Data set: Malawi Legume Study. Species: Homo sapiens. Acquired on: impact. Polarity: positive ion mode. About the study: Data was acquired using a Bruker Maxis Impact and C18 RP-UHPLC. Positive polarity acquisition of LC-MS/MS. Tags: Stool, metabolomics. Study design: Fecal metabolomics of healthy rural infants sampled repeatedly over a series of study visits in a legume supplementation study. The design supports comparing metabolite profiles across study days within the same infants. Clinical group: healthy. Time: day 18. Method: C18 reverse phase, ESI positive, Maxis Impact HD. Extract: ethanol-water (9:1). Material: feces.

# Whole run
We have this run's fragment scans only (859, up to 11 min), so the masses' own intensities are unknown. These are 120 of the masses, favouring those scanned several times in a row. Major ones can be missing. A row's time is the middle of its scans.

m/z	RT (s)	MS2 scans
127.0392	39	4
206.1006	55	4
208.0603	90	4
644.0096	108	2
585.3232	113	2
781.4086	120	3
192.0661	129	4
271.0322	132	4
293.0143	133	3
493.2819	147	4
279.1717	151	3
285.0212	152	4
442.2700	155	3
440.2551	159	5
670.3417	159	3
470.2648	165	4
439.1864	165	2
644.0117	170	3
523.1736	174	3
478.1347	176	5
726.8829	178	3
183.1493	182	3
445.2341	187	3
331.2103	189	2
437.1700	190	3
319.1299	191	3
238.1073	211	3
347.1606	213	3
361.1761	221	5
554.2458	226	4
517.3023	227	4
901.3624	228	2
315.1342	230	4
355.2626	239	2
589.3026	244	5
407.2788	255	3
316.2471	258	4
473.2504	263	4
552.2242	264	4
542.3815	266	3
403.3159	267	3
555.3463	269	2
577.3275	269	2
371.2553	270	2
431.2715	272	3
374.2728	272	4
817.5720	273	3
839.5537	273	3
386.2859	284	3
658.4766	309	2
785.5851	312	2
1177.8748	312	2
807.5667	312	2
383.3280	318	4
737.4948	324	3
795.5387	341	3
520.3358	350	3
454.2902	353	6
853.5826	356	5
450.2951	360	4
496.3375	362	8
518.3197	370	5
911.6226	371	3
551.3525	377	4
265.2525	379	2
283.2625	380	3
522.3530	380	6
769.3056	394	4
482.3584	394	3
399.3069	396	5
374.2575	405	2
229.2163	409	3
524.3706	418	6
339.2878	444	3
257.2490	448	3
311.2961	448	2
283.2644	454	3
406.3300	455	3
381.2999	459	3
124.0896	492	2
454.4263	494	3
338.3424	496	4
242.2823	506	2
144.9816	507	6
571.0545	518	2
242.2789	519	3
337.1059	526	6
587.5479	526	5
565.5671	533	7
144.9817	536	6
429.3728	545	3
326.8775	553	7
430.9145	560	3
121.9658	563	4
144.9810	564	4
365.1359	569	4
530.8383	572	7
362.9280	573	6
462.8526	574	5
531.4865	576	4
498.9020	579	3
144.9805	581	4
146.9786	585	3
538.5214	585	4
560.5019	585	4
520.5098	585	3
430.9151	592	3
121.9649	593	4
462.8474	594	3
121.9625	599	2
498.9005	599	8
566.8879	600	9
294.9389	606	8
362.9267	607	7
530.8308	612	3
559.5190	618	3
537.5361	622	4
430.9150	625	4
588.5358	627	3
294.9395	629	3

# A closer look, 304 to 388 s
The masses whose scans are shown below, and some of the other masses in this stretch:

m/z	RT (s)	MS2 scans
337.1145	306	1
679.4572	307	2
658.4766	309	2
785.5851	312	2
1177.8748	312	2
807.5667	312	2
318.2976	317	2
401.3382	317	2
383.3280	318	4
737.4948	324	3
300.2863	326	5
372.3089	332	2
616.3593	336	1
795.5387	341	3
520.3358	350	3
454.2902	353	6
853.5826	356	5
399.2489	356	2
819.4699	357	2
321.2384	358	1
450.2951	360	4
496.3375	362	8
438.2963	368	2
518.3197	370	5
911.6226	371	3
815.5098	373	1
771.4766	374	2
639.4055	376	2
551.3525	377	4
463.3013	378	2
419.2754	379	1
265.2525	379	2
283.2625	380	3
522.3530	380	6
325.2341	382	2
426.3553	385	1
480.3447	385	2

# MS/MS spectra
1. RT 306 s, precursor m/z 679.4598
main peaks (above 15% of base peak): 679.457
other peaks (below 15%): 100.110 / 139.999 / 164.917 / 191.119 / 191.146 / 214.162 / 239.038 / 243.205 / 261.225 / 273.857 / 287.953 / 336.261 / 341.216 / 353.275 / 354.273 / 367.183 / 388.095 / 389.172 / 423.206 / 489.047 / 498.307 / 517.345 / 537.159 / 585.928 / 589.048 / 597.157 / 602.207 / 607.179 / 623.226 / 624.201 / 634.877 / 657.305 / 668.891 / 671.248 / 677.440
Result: Ion formula probably C33H68NaO12+. Another ion of the same compound would help confirm this.

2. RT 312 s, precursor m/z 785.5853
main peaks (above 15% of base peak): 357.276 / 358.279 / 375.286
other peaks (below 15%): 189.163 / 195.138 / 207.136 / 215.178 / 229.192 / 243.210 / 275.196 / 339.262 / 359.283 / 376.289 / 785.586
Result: Ion formula probably C48H79O8+. What was isolated is the M+2 isotope of that ion. (p = 0.69)

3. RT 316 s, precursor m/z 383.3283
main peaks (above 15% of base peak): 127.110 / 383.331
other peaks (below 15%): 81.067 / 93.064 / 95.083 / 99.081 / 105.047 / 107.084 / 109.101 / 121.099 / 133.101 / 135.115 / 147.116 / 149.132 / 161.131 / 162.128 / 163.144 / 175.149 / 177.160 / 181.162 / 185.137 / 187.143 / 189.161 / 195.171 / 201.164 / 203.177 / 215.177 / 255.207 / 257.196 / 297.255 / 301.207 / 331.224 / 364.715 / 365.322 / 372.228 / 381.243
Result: The ion is C27H43O+. A better scan would help confirm this.

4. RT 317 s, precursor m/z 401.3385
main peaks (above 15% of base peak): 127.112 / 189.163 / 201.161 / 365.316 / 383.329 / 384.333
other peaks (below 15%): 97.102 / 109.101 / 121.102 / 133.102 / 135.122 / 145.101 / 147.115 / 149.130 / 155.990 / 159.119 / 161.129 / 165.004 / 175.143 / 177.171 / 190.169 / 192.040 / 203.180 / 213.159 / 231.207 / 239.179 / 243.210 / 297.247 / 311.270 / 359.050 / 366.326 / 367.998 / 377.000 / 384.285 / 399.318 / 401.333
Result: The ion is C27H45O2+. A better scan would help confirm this. (p = 0.95).
Peak assignments: 383.329 C27H43O+ loss of H2O | 243.210 C18H27+ | 203.180 C15H23+ | 189.163 C14H21+ | 133.102 C10H13+ | 127.112 C8H15O+ | 121.102 C9H13+
Chance of each structure for C27H44O2 [M+H]+: alfacalcidol, C=C1C(=CC=C2CCCC3(C)C2CCC3C(C)CCCC(C)C)CC(O)CC1O: 0.20 | 3beta-hydroxy-5-cholesten-26-al, CC(C=O)CCCC(C)C1CCC2C3CC=C4CC(O)CCC4(C)C3CCC12C: 0.13 | 25-epoxycholesterol, CC(CCC1OC1(C)C)C1CCC2C3CC=C4CC(O)CCC4(C)C3CCC12C: 0.05 | none of these: 0.62

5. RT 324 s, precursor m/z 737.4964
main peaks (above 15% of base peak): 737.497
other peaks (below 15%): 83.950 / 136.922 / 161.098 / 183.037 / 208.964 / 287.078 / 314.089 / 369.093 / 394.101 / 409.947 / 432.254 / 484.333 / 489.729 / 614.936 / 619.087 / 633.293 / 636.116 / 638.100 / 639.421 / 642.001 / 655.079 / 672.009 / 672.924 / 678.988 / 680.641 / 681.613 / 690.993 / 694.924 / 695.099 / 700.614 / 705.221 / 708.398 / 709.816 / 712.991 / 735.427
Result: Ion formula probably C36H74NaO13+. Another ion of the same compound would help confirm this.

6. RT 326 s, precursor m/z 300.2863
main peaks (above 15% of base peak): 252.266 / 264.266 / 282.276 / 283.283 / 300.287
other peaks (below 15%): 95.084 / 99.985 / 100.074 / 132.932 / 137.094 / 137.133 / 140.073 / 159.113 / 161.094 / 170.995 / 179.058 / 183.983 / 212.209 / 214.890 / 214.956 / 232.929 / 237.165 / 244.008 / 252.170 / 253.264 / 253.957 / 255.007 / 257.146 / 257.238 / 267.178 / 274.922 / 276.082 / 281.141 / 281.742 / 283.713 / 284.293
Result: Neutral losses: H2O to 282.276, 2 H2O to 264.266. No formula scored well. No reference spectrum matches.

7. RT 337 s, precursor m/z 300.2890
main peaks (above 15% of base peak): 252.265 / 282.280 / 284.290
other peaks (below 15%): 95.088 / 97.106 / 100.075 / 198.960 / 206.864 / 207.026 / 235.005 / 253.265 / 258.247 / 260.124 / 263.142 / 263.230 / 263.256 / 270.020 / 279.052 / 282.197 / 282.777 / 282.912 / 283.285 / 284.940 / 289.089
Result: Ion C18H38NO2+, likely [M+H]+ of C18H37NO2; structure open. (p = 0.84).
Peak assignments: 282.280 C18H36NO+ loss of H2O | 100.075 C5H10NO+

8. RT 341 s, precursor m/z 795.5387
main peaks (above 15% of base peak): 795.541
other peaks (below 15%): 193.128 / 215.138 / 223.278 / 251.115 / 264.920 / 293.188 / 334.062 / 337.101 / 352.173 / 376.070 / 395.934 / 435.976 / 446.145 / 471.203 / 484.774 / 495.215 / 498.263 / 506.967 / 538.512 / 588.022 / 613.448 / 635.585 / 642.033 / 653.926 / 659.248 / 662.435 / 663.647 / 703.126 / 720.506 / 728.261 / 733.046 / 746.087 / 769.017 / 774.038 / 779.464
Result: Ion formula probably C39H80NaO14+. Another ion of the same compound would help confirm this.

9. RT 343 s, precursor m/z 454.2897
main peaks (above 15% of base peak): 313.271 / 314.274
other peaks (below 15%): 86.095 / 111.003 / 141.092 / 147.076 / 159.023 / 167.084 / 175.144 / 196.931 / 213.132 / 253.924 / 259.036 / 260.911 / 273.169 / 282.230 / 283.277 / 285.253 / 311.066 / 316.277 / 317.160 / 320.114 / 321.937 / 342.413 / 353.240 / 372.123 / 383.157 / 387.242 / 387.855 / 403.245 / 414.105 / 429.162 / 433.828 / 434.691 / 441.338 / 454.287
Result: The ion is C21H45NO7P+. A better scan would help confirm this.

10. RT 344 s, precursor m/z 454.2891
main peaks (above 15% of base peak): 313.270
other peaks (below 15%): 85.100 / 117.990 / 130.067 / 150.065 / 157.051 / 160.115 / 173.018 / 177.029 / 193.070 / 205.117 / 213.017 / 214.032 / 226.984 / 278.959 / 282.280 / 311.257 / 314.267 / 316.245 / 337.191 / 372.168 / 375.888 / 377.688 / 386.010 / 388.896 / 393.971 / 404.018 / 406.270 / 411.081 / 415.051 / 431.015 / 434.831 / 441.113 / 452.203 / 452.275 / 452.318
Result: The ion is C21H45NO7P+. A better scan would help confirm this.

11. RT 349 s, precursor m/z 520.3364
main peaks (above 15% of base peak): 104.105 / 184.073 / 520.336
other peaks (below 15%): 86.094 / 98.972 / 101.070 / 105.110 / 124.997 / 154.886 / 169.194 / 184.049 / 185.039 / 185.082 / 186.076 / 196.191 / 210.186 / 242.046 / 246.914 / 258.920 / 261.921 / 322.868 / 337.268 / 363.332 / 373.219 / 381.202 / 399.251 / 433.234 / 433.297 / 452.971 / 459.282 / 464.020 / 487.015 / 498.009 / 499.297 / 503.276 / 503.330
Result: Tentatively the lipid LPC 18:2 (C26H50NO7P, [M+H]+). (p = 0.56).
Peak assignments: 520.336 C26H51NO7P+ precursor | 433.234 C21H38O7P+ loss of C5H13N | 399.251 C18H40O7P+ | 381.202 C17H34O7P+ | 210.186 C13H24NO+ | 185.082 C9H13O4+ | 184.073 C5H15NO4P+

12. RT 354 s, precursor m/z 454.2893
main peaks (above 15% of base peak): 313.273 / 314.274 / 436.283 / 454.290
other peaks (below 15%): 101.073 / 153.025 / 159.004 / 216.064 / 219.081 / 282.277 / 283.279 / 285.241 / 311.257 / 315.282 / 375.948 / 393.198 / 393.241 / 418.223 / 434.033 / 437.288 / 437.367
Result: [M+H]+ of C21H44NO7P. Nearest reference: LPE 16:0; the fit is partial.
Peak assignments: 454.290 C21H45NO7P+ precursor | 436.283 C21H43NO6P+ loss of H2O | 393.241 C19H38O6P+ loss of C2H7NO | 313.273 C19H37O3+

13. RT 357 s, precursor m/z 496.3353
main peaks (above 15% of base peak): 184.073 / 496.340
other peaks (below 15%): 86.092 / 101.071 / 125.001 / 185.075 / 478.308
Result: The ion is C24H51NO7P+. (p = 0.95).
Peak assignments: 496.340 C24H51NO7P+ precursor | 184.073 C5H15NO4P+ | 125.001 C2H6O4P+

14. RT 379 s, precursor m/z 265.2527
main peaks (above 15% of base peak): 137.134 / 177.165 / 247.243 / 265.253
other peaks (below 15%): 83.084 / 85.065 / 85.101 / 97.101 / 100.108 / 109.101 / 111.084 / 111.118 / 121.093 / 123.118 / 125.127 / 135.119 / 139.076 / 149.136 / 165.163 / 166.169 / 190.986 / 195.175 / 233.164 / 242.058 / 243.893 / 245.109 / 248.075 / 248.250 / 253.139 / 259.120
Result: The ion is C18H33O+.

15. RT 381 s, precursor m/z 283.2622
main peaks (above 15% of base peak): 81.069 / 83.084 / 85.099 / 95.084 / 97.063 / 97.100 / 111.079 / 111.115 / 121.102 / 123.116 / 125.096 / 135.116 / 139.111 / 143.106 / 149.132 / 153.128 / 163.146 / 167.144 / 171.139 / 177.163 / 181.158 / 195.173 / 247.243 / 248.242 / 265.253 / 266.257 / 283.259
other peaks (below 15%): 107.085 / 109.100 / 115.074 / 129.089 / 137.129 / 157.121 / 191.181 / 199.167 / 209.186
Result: The ion is C18H35O2+. (p = 1.00).
Peak assignments: 265.253 C18H33O+ loss of H2O | 247.243 C18H31+ loss of 2 H2O | 195.173 C13H23O+ loss of C5H12O | 181.158 C12H21O+ | 171.139 C10H19O2+ | 167.144 C11H19O+ | 153.128 C10H17O+ | 149.132 C11H17+ | 143.106 C8H15O2+ | 139.111 C9H15O+ | 135.116 C10H15+ | 125.096 C8H13O+ | 121.102 C9H13+ | 111.079 C7H11O+ | 109.100 C8H13+ | 107.085 C8H11+ | 97.100 C7H13+ | 81.069 C6H9+

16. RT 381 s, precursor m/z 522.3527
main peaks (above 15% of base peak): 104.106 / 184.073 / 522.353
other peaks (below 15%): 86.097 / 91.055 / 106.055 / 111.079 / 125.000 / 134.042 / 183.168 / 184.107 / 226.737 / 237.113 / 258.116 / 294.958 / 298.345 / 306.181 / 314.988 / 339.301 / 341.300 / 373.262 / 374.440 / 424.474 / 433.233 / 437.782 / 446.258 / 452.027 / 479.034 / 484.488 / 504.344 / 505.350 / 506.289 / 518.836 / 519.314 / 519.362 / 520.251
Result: Ion formula probably C26H53NO7P+. (p = 0.80). Class: Glycerophospholipids.
Peak assignments: 522.353 C26H53NO7P+ precursor | 504.344 C26H51NO6P+ loss of H2O | 184.073 C5H15NO4P+ | 125.000 C2H6O4P+ | 104.106 C5H14NO+ | 86.097 C5H12N+

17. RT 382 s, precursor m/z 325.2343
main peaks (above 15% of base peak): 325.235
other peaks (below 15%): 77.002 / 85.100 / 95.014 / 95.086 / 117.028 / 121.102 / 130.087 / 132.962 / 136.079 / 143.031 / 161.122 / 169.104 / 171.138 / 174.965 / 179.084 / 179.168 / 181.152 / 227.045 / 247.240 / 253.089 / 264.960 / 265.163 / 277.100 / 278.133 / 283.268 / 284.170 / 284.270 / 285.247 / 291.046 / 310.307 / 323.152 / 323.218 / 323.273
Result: The ion is C17H34NaO4+. Another ion of the same compound would help confirm this.

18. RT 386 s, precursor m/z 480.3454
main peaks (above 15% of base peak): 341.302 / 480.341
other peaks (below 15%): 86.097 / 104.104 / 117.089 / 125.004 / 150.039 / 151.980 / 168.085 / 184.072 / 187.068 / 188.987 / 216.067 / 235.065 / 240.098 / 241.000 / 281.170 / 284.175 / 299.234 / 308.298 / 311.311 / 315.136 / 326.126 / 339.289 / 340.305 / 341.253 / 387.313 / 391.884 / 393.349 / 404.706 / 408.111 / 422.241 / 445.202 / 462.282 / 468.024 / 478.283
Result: Ion formula probably C24H51NO6P+.

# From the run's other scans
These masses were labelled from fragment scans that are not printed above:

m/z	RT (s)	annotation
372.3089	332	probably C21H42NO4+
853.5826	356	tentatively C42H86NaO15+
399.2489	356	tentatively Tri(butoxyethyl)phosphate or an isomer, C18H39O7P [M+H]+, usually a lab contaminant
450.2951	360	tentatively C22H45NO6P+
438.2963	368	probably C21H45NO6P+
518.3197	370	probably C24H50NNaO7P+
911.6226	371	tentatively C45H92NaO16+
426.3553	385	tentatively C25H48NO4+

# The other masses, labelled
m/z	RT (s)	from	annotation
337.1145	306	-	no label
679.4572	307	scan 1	tentatively C33H68NaO12+
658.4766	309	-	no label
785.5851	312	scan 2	perhaps an isotope peak of C48H79O8+
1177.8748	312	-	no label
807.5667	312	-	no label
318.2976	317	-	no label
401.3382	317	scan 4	probably C27H45O2+
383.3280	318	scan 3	probably C27H43O+
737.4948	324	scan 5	tentatively C36H74NaO13+
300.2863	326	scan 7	probably C18H37NO2 [M+H]+
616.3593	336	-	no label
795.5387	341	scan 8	tentatively C39H80NaO14+
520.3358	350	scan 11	tentatively LPC 18:2, C26H50NO7P [M+H]+
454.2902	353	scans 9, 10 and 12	tentatively LPE 16:0 or an isomer, C21H44NO7P [M+H]+
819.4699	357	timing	probably [2M+Na]+ of the molecule that gives 399.2489 (tentatively Tri(butoxyethyl)phosphate or an isomer), usually a lab contaminant
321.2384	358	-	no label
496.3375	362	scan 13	C24H51NO7P+
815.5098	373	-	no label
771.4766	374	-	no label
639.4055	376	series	probably a PEG-type polymer or detergent, one of a series with steps of C2H4O
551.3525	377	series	probably a PEG-type polymer or detergent, one of a series with steps of C2H4O
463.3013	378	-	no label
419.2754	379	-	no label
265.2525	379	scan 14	probably C18H33O+
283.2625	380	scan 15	C18H35O2+
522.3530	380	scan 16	tentatively C26H53NO7P+
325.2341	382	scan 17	probably C17H34NaO4+
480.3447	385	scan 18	tentatively C24H51NO6P+

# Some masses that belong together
- At 356 s, 2 masses probably come from one molecule, tentatively Tri(butoxyethyl)phosphate or an isomer (C18H39O7P), usually a lab contaminant: 399.2489 [M+H]+ and 819.4699 [2M+Na]+.